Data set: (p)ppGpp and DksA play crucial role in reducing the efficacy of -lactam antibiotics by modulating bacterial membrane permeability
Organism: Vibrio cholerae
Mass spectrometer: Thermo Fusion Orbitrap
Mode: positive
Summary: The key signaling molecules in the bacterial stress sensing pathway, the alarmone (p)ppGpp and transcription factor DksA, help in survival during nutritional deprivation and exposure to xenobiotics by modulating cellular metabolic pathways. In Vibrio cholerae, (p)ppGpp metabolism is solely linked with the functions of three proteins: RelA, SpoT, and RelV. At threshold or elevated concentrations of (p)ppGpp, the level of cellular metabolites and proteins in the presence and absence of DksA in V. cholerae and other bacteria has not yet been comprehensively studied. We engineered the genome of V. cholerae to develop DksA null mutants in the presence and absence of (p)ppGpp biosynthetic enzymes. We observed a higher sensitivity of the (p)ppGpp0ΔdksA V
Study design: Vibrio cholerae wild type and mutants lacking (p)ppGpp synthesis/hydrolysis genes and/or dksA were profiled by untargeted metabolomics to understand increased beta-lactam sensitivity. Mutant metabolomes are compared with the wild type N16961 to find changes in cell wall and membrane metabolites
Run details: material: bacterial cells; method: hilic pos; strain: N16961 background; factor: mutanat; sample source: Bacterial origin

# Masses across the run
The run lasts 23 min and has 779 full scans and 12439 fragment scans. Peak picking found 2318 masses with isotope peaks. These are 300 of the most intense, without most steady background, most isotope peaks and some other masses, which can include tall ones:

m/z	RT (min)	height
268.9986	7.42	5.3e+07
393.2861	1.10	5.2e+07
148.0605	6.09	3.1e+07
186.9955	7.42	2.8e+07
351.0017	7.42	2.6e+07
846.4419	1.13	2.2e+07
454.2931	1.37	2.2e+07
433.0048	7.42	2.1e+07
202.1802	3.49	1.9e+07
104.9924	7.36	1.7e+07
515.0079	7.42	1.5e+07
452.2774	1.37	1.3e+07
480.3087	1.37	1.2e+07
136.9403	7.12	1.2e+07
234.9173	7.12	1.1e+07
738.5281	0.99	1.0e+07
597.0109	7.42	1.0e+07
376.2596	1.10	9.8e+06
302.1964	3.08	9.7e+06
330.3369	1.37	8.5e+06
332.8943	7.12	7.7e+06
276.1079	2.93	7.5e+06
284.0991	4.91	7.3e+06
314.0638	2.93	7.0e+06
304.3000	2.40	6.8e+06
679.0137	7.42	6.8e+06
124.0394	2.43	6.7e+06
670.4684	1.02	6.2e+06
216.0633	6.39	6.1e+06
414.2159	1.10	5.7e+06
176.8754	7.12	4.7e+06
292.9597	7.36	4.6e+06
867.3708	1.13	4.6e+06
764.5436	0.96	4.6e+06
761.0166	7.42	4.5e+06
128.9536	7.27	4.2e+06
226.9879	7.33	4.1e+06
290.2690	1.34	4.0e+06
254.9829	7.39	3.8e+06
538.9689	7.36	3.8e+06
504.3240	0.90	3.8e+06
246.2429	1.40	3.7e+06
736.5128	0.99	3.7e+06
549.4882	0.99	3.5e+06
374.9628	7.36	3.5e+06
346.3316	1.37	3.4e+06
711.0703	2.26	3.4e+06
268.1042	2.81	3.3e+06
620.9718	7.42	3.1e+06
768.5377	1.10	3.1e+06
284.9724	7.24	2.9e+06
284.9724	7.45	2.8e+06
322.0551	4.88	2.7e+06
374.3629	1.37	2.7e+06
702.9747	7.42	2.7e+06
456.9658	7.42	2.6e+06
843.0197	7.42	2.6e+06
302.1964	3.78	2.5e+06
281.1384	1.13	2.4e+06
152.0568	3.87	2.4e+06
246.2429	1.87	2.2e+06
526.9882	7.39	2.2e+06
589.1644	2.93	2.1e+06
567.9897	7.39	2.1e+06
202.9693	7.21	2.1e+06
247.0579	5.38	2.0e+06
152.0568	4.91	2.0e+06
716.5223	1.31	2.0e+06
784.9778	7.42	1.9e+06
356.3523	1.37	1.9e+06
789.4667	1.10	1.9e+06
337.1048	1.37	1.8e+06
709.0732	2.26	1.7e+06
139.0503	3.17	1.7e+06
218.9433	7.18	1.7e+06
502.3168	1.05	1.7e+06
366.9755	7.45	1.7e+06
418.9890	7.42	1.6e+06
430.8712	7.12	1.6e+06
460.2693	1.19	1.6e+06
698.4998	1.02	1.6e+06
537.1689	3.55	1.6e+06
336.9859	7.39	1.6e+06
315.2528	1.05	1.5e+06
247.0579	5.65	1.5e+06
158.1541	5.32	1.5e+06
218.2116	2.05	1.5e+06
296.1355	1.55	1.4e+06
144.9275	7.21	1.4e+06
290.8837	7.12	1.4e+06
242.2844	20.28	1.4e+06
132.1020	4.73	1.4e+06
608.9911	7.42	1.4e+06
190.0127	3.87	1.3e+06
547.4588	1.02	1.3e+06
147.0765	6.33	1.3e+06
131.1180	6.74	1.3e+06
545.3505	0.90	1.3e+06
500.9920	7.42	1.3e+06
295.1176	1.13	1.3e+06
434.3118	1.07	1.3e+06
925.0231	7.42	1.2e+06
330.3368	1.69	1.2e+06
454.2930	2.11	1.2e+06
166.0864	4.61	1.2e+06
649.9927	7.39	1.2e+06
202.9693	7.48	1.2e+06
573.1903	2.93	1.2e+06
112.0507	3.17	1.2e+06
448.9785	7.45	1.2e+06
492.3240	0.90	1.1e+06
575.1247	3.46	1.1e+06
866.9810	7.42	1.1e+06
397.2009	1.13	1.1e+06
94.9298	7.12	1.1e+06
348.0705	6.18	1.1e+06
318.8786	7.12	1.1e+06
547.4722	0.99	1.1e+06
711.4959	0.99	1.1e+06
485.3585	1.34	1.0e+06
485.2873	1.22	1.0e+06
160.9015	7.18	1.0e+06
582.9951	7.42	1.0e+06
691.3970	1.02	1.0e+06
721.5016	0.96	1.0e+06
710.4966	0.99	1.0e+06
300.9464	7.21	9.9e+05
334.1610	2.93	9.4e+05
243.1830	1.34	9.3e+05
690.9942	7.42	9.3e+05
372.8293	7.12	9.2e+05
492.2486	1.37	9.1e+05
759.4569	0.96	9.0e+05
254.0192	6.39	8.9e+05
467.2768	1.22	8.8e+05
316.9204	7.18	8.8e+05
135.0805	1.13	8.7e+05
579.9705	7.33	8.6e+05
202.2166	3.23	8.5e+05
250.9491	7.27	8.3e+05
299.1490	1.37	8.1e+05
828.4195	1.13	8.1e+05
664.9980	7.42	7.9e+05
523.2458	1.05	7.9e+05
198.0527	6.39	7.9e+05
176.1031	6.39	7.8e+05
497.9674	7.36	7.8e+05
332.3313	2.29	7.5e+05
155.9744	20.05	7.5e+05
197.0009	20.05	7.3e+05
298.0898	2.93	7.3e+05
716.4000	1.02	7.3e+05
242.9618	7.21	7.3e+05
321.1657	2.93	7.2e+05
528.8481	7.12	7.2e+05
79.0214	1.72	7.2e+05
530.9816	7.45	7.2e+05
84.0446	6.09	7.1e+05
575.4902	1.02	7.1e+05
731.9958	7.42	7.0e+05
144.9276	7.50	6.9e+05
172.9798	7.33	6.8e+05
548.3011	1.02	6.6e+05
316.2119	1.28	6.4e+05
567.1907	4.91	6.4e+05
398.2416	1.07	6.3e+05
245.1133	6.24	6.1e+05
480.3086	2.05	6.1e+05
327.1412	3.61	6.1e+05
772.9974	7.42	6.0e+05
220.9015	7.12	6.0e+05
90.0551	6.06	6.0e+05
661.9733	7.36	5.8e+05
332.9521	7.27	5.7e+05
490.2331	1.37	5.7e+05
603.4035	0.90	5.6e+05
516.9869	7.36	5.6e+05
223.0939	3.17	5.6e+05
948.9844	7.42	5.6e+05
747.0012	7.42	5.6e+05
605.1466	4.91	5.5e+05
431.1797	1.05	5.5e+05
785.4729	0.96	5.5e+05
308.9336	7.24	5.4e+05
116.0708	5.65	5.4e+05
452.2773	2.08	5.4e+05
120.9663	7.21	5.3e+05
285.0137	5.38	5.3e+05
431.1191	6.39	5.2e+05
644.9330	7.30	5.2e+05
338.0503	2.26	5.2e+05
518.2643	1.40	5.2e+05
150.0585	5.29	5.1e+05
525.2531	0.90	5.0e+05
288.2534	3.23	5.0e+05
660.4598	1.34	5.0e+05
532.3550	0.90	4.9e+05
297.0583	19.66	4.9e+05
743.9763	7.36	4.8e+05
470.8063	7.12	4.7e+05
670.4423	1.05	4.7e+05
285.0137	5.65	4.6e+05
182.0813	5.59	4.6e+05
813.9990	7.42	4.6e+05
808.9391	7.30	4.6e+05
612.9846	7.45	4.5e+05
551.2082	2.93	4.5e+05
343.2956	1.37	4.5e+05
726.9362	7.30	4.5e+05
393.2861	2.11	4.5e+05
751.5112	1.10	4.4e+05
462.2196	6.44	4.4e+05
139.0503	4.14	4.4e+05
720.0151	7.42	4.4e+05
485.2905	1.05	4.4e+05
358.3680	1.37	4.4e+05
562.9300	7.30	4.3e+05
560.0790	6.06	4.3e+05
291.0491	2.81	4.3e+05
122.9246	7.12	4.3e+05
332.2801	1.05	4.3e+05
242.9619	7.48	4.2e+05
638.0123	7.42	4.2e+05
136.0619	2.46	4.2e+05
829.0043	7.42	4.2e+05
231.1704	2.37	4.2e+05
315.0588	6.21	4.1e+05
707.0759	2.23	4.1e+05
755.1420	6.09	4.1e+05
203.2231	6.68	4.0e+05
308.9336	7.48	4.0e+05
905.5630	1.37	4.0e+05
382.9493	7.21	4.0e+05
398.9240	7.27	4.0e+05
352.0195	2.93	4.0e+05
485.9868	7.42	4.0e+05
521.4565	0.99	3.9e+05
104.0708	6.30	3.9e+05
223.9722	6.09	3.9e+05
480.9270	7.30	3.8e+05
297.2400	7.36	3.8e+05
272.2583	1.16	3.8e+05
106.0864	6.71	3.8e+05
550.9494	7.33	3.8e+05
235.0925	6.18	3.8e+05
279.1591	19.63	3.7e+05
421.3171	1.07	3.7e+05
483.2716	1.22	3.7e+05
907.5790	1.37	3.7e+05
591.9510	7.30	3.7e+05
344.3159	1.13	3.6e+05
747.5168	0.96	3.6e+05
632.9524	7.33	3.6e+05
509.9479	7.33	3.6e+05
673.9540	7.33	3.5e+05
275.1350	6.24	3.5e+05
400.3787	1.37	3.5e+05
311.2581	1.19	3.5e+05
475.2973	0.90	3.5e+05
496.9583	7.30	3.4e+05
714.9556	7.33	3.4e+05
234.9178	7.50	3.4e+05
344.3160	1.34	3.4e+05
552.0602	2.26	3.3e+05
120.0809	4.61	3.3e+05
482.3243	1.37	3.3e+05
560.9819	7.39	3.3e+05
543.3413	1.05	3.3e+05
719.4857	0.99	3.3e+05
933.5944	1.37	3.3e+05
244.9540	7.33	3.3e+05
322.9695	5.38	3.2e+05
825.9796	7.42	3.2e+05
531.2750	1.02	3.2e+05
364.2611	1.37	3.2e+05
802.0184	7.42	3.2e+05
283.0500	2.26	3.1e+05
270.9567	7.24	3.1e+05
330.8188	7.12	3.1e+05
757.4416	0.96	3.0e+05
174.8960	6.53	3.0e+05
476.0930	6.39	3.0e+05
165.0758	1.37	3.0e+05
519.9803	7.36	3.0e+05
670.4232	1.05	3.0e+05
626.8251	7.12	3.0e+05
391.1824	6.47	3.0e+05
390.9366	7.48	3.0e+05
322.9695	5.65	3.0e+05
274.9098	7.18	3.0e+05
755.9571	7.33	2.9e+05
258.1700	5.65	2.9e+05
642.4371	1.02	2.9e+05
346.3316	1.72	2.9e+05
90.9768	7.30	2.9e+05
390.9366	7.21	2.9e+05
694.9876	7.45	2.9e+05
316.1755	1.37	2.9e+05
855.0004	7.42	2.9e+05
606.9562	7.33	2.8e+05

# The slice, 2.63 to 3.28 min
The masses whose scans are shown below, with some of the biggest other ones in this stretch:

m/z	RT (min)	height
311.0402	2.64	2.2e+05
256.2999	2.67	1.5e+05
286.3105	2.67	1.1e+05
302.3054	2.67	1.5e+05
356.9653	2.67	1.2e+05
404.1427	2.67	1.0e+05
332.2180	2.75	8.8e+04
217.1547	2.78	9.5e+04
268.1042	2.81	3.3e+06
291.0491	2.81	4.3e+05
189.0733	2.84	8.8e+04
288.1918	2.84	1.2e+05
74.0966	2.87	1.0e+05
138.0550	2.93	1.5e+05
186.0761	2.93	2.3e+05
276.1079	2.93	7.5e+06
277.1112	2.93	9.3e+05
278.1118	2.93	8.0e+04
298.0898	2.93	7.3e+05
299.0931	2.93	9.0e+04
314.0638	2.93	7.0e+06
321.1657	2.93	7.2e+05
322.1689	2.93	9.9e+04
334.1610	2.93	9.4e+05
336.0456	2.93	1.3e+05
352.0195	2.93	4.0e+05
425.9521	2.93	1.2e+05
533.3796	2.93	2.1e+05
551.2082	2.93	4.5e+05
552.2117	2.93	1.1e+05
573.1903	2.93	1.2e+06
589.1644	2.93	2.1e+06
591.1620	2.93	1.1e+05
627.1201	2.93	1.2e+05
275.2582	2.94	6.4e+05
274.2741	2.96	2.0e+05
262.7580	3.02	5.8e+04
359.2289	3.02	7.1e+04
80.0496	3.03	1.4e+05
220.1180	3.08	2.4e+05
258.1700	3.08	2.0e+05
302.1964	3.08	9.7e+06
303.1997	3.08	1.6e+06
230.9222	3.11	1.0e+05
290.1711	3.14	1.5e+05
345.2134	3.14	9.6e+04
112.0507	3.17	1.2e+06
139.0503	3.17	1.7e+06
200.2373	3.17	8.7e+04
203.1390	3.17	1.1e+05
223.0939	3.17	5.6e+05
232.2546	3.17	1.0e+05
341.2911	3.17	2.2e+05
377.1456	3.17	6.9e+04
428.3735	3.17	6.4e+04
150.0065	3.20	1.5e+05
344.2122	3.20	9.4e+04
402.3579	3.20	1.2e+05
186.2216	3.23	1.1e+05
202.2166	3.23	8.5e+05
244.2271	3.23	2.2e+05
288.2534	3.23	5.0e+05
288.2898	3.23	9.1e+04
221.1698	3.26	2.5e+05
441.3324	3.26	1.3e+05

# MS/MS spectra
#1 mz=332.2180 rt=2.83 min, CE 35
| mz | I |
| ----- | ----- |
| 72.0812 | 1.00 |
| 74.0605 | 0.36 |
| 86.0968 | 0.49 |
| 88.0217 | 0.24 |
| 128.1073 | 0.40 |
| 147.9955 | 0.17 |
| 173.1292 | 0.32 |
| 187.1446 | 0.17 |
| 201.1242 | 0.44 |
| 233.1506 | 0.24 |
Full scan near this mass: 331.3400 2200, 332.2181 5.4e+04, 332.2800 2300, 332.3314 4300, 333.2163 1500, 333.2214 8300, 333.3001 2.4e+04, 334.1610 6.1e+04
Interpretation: Likely formula C15H29N3O5 ([M+H]+, ion C15H30N3O5+). Class: Polypeptides.
Assigned peaks: 233.1506 C10H21N2O4+ loss of C5H9NO; 201.1242 C9H17N2O3+ loss of C6H13NO2; 187.1446 C9H19N2O2+ loss of C6H11NO3; 173.1292 C8H17N2O2+ loss of C7H13NO3; 128.1073 C7H14NO+; 86.0968 C5H12N+; 74.0605 C3H8NO+; 72.0812 C4H10N+
Candidates for C15H29N3O5 [M+H]+, with the chance of each: Val-Thr-Leu, CC(C)CC(NC(=O)C(NC(=O)C(N)C(C)C)C(C)O)C(=O)O 16%; Val-Thr-Ile, CCC(C)C(NC(=O)C(NC(=O)C(N)C(C)C)C(C)O)C(=O)O 6%; something else 78%

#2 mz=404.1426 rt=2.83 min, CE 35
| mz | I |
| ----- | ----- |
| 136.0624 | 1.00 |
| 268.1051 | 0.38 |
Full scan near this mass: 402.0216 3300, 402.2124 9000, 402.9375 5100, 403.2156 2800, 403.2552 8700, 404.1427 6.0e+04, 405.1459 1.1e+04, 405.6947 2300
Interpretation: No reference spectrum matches. No confident formula.

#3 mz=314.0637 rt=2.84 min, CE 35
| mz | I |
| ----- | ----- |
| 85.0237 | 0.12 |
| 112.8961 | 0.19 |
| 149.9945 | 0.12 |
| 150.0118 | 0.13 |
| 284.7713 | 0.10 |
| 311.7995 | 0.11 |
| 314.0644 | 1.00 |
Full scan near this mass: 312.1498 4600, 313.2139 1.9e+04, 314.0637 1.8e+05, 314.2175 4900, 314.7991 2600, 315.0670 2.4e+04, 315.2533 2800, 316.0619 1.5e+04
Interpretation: Ion formula C11H17KNO7+; adduct and structure open. Another ion of the same compound would help confirm this.

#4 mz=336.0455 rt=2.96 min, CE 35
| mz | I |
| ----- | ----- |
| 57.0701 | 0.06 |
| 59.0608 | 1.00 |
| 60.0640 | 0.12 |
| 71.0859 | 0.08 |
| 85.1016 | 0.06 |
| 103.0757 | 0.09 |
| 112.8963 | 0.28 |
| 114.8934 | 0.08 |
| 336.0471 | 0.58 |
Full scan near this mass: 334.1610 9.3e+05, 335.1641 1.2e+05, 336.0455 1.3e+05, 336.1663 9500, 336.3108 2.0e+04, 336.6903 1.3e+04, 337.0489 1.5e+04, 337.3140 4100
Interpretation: Ion formula C11H16KNNaO7+; adduct and structure open. Another ion of the same compound would help confirm this. Some main peaks are unassigned, so the spectrum may be mixed.

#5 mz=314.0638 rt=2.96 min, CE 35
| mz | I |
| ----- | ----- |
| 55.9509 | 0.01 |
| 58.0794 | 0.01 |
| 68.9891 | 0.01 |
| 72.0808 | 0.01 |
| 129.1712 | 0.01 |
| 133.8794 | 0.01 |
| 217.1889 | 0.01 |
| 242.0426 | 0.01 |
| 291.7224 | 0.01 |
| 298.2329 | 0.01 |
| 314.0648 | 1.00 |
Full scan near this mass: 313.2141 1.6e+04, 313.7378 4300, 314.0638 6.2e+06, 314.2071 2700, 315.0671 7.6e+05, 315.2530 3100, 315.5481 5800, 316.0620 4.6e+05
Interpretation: Ion formula C11H17KNO7+; adduct and structure open. Another ion of the same compound would help confirm this.

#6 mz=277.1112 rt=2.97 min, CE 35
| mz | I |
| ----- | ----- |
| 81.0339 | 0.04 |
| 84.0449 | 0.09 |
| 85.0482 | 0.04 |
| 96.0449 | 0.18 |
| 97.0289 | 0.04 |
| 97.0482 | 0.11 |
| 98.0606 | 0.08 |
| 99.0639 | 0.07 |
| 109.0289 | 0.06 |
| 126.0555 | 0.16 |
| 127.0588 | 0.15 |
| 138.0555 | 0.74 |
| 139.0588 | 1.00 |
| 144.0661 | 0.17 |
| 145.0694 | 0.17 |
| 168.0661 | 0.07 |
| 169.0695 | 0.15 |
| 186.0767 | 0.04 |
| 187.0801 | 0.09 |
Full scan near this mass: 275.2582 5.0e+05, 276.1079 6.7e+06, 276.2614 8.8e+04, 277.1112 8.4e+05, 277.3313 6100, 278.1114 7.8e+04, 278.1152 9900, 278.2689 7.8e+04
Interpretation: Ion formula C11H18NO7+; adduct and structure open. What was isolated is the M+1 isotope of that ion.

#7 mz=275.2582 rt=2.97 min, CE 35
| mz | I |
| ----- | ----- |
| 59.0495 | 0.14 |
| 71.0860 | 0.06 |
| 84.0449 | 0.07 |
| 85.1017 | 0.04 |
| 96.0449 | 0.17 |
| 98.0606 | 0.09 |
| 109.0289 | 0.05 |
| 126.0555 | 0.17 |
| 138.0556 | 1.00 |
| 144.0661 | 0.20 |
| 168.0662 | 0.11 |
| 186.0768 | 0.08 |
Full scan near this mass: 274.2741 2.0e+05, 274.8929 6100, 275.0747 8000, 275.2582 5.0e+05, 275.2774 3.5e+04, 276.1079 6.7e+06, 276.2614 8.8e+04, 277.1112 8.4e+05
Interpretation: Likely formula C16H34O3 ([M+H]+, ion C16H35O3+). Some main peaks are unassigned, so the spectrum may be mixed.

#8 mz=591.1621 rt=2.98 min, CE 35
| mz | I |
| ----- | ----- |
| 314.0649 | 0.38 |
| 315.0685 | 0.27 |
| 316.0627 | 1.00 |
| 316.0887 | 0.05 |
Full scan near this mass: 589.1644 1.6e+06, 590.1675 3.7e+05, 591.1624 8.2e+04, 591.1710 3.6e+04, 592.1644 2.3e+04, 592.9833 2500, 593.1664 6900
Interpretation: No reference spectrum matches. Ranked ion formulas (unconfirmed): C30H27N2O11+ 0.12.

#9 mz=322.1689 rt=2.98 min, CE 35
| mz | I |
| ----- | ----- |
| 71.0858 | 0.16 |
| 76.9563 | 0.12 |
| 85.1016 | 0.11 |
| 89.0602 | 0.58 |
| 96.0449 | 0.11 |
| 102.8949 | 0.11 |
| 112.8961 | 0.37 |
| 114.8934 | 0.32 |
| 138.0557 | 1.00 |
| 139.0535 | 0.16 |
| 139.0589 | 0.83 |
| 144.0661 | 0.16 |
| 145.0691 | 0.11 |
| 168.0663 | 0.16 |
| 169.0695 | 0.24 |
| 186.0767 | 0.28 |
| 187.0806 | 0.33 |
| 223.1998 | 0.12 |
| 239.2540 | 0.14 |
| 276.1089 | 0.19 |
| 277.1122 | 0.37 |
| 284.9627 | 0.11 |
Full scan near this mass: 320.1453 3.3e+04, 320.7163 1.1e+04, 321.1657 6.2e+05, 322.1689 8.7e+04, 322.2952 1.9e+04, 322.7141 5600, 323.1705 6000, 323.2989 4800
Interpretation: Ion formula C13H25N2O7+; adduct and structure open. What was isolated is the M+1 isotope of that ion.

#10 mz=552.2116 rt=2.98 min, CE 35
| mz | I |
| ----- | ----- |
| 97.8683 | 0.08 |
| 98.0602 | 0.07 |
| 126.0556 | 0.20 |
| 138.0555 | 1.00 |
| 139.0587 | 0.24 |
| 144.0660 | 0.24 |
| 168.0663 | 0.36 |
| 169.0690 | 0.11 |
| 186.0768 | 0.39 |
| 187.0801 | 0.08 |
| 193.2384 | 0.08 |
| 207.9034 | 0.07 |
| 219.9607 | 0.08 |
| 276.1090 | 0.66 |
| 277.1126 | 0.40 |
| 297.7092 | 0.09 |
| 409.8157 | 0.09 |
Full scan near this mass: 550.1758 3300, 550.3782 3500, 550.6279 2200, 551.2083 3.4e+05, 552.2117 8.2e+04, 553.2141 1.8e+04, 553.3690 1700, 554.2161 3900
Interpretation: Ion formula C22H35N2O14+; adduct and structure open. What was isolated is the M+1 isotope of that ion.

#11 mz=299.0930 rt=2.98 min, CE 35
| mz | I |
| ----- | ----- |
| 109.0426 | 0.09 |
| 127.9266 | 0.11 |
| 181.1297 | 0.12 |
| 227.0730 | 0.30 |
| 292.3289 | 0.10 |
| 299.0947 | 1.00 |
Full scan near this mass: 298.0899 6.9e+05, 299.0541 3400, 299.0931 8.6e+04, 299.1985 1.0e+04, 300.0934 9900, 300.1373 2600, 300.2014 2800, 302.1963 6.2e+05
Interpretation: Ion formula C11H17NNaO7+; adduct and structure open. What was isolated is the M+1 isotope of that ion.

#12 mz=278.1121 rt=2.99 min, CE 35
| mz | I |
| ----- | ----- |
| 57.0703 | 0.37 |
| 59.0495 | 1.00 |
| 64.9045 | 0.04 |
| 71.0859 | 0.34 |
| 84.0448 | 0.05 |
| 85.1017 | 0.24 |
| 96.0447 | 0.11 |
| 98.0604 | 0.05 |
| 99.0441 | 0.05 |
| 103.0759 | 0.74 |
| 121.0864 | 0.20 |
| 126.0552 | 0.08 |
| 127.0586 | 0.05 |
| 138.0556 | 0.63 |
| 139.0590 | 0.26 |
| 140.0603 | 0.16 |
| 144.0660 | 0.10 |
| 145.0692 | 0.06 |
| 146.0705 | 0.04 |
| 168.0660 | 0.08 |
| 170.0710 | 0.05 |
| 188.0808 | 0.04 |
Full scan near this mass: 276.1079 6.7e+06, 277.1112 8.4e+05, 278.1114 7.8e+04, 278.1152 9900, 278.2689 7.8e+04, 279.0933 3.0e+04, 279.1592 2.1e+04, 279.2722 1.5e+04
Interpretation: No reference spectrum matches. No confident formula. The spectrum may be mixed.

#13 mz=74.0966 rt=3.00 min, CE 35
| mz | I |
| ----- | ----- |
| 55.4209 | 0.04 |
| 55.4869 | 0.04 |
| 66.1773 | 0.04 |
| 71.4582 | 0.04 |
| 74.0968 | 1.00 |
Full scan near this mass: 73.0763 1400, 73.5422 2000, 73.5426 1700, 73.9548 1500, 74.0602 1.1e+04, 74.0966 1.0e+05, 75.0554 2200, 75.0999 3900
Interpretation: Tentative composition C4H12N+. A better scan would help confirm this.

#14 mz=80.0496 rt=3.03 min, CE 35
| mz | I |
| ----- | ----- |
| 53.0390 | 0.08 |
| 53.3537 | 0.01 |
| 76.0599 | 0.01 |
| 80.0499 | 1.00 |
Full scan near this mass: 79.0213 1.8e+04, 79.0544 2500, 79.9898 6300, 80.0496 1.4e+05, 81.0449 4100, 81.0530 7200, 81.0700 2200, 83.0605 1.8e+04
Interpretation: Ion formula C5H6N+; adduct and structure open. A better scan would help confirm this.
Assigned peaks: 80.0499 C5H6N+ (precursor); 53.0390 C4H5+ loss of HCN

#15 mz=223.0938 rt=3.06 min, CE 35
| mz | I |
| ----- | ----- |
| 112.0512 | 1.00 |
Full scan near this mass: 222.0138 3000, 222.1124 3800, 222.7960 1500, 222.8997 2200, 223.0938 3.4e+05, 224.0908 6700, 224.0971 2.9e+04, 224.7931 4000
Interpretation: Ion formula C8H11N6O2+; adduct and structure open.
Assigned peaks: 112.0512 C4H6N3O+ loss of C4H5N3O

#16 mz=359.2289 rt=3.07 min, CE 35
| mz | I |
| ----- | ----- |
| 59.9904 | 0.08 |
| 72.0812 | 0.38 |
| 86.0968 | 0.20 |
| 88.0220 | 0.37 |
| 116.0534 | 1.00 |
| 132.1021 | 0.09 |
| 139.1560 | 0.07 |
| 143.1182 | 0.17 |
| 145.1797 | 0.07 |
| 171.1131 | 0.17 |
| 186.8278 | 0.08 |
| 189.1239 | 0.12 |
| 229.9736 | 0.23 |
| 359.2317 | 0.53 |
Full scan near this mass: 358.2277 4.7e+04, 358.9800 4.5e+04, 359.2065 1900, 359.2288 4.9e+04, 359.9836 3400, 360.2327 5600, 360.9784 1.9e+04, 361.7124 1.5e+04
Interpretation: Likely formula C16H30N4O5 ([M+H]+, ion C16H31N4O5+).

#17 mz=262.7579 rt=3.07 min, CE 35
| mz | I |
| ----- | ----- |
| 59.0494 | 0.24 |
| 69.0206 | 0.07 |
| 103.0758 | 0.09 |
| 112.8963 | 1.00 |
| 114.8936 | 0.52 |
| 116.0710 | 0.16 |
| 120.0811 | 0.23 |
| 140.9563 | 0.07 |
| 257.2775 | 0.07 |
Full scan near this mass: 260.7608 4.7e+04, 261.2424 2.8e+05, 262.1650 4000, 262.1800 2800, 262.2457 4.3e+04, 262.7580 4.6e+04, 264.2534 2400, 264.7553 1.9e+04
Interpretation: Likely inorganic or metal-containing ion. A better scan would help confirm this. The spectrum may be mixed.

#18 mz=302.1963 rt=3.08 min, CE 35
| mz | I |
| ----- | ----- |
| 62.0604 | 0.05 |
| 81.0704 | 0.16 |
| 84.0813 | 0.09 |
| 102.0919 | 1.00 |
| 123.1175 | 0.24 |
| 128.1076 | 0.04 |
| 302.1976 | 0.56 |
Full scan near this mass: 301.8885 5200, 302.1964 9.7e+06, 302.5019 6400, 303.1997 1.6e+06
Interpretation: Tentatively CC1(C)CC(OC(=O)CCC(=O)O)CC(C)(C)N1CCO (C15H27NO5, [M+H]+).
Assigned peaks: 302.1976 C15H28NO5+ (precursor); 128.1076 C7H14NO+ loss of C8H14O4; 123.1175 C9H15+ loss of C6H13NO5; 102.0919 C5H12NO+; 84.0813 C5H10N+; 81.0704 C6H9+; 62.0604 C2H8NO+
Candidates for C15H27NO5 [M+H]+, with the chance of each: CC1(C)CC(OC(=O)CCC(=O)O)CC(C)(C)N1CCO 65%; CC1(C)CC(O)CC(C)(C)N1CCOC(=O)CCC(=O)O 5%; CCON1C(C)(C)CC(OC(=O)CCC(=O)O)CC1(C)C 4%; CC(O)N1C(C)(C)CC(OC(=O)CCC(=O)O)CC1(C)C 3%; something else 23%

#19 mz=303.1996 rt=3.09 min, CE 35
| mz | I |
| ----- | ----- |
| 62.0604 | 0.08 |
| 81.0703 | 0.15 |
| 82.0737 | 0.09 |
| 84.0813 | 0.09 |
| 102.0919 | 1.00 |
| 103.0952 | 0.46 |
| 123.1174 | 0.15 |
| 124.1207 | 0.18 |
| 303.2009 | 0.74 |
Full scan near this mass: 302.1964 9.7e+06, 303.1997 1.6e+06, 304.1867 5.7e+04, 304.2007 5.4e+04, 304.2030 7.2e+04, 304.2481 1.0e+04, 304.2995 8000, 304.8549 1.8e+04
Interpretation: Tentatively CC1(C)CC(OC(=O)CCC(=O)O)CC(C)(C)N1CCO (C15H27NO5, [M+H]+). What was isolated is the M+1 isotope of that ion.

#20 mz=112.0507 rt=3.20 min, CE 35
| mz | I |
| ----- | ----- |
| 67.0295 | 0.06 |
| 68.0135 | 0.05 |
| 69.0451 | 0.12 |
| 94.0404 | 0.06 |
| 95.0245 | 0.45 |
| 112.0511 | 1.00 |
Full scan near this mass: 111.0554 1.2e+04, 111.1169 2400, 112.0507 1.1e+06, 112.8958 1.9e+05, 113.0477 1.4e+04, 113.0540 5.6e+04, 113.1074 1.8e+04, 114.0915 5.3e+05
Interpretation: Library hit: Cytosine; C4H5N3O; [M+H]+; N=c1ccnc(O)[nH]1. Regioisomers cannot be ruled out by MS2.
Assigned peaks: 112.0511 C4H6N3O+ (precursor); 95.0245 C4H3N2O+ loss of NH3; 94.0404 C4H4N3+ loss of H2O; 69.0451 C3H5N2+ loss of HNCO; 68.0135 C3H2NO+ loss of CH4N2; 67.0295 C3H3N2+ loss of CH3NO

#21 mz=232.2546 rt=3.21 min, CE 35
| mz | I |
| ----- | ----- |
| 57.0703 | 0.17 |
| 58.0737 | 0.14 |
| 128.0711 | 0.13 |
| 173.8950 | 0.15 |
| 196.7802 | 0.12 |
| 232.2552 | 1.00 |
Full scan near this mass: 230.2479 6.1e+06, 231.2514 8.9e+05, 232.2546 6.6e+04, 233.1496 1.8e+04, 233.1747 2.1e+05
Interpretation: Tentative composition C14H32NO+. What was isolated is the M+2 isotope of that ion.

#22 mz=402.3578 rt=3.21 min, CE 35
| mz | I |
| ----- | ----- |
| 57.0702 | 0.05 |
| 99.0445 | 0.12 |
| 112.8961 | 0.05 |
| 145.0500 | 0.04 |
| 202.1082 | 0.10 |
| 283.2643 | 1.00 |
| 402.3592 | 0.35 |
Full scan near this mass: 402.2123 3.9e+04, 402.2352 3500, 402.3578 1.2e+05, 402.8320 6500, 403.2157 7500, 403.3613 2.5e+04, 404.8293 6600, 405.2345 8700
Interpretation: Tentative composition C23H48NO4+.
Assigned peaks: 402.3592 C23H48NO4+ (precursor); 283.2643 C18H35O2+ loss of C5H13NO2; 145.0500 C6H9O4+; 99.0445 C5H7O2+; 57.0702 C4H9+

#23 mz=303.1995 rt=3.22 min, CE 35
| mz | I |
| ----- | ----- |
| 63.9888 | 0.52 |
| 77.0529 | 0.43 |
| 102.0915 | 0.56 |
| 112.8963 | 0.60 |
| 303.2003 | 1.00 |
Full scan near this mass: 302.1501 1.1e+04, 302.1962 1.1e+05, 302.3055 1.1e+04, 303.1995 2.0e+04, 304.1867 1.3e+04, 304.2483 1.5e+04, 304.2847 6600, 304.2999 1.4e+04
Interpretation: Tentative composition C15H28NO5+. What was isolated is the M+1 isotope of that ion.

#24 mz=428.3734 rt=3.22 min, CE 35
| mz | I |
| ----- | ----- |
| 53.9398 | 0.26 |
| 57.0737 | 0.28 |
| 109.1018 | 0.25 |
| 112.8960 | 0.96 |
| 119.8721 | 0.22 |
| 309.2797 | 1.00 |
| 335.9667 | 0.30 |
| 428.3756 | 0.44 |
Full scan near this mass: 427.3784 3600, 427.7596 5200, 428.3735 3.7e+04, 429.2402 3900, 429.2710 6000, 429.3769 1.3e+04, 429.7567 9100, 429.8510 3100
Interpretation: Tentative composition C25H50NO4+. Some main peaks are unassigned, so the spectrum may be mixed.

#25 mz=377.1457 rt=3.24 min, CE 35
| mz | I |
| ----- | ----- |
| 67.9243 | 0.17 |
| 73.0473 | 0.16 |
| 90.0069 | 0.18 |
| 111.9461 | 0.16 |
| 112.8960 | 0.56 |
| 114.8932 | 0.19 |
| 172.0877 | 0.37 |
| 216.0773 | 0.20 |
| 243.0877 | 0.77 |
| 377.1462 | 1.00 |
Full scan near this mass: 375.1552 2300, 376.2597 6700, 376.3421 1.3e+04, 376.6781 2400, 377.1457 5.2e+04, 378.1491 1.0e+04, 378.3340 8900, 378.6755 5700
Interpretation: Tentatively Riboflavin, Cc1cc2nc3c(=O)[nH]c(=O)nc-3n(CC(O)C(O)C(O)CO)c2cc1C (C17H20N4O6, [M+H]+). Class: Pteridines and derivatives.
Assigned peaks: 377.1462 C17H21N4O6+ (precursor); 243.0877 C11H15O6+ loss of C6H6N4; 216.0773 C11H10N3O2+ loss of C6H11NO4; 172.0877 C10H10N3+
Candidates for C17H20N4O6 [M+H]+, with the chance of each: Riboflavin, Cc1cc2nc3c(=O)[nH]c(=O)nc-3n(CC(O)C(O)C(O)CO)c2cc1C 60%; Cc1cc2nc(-c3nnco3)c(=O)n(CC(O)C(O)C(O)CO)c2cc1C 10%; Cc1cc2nc3[nH]c(=O)n(CC(O)C(O)C(O)CO)c(=O)c3nc2cc1C 9%; Cc1cccc2c1nc1c(=O)n(C)c(=O)nc-1n2CC(O)C(O)C(O)CO 8%; something else 13%

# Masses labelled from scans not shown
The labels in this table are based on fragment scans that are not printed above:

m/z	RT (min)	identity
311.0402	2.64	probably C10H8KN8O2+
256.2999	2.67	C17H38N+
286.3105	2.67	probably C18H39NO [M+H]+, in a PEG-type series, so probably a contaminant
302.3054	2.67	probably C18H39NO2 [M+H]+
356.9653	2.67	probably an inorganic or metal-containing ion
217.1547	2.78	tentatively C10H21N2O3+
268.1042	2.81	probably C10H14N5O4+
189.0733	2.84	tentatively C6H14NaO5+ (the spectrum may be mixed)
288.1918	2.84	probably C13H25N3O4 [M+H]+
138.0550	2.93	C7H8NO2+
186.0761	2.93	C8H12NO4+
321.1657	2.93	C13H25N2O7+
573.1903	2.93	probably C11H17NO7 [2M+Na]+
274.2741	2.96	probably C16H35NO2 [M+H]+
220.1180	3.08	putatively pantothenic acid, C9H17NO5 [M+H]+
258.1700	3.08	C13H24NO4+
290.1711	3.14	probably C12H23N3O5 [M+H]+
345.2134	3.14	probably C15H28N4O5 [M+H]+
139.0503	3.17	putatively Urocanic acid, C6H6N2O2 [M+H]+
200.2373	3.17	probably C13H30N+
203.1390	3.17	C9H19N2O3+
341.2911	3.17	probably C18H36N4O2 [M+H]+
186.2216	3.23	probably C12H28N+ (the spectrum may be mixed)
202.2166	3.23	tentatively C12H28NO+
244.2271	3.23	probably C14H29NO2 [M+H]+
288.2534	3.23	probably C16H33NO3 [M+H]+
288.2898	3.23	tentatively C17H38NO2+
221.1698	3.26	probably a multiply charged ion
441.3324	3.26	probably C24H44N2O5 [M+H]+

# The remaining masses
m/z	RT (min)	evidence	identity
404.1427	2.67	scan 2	no label
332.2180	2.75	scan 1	probably C15H29N3O5 [M+H]+
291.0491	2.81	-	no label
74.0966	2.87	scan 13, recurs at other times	tentatively C4H12N+ (perhaps background, or a peak's tail)
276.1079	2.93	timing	probably [M+H]+ of the molecule that gives 573.1903 (C11H17NO7)
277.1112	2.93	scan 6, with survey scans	probably an isotope peak of 276.1079
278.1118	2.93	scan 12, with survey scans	probably an isotope peak of 276.1079
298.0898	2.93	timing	probably [M+Na]+ of the molecule that gives 573.1903 (C11H17NO7)
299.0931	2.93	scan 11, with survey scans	probably an isotope peak of 298.0898
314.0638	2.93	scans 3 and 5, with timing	probably [M+K]+ of the molecule that gives 573.1903 (C11H17NO7)
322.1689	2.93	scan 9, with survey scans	probably an isotope peak of 321.1657
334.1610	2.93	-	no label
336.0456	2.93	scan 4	probably C11H16KNNaO7+ (the spectrum may be mixed)
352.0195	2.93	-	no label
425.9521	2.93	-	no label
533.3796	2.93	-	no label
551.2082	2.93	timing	probably [2M+H]+ of the molecule that gives 573.1903 (C11H17NO7)
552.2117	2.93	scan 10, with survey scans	probably an isotope peak of 551.2082
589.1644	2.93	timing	probably [2M+K]+ of the molecule that gives 573.1903 (C11H17NO7)
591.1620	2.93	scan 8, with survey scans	probably an isotope peak of 589.1644
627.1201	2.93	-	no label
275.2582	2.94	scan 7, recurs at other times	probably C16H34O3 [M+H]+ (the spectrum may be mixed) (perhaps background, or a peak's tail)
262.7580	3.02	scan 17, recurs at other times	probably an inorganic or metal-containing ion (perhaps background, or a peak's tail)
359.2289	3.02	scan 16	probably C16H30N4O5 [M+H]+
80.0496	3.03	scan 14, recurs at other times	probably C5H6N+ (perhaps background, or a peak's tail)
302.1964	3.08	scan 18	tentatively CC1(C)CC(OC(=O)CCC(=O)O)CC(C)(C)N1CCO, C15H27NO5 [M+H]+, usually a lab contaminant
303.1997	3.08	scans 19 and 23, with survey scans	probably an isotope peak of 302.1964
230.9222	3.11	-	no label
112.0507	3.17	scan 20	putatively Cytosine, C4H5N3O [M+H]+
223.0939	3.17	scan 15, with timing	probably [2M+H]+ of the molecule that gives 112.0507 (putatively Cytosine)
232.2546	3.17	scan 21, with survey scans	probably an isotope peak of 230.2479
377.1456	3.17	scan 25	tentatively Riboflavin, C17H20N4O6 [M+H]+
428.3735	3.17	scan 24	tentatively C25H50NO4+ (the spectrum may be mixed)
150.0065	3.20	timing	probably [M+K]+ of the molecule that gives 112.0507 (putatively Cytosine)
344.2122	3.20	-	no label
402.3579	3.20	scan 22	tentatively C23H48NO4+

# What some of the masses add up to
- At 2.93 min, 6 masses probably come from one molecule, C11H17NO7: 573.1903 [2M+Na]+, 276.1079 [M+H]+, 298.0898 [M+Na]+, 314.0638 [M+K]+, 551.2082 [2M+H]+ and 589.1644 [2M+K]+.
- At 3.17 min, 3 masses probably come from one molecule, putatively Cytosine (C4H5N3O): 112.0507 [M+H]+, 150.0065 [M+K]+ and 223.0939 [2M+H]+.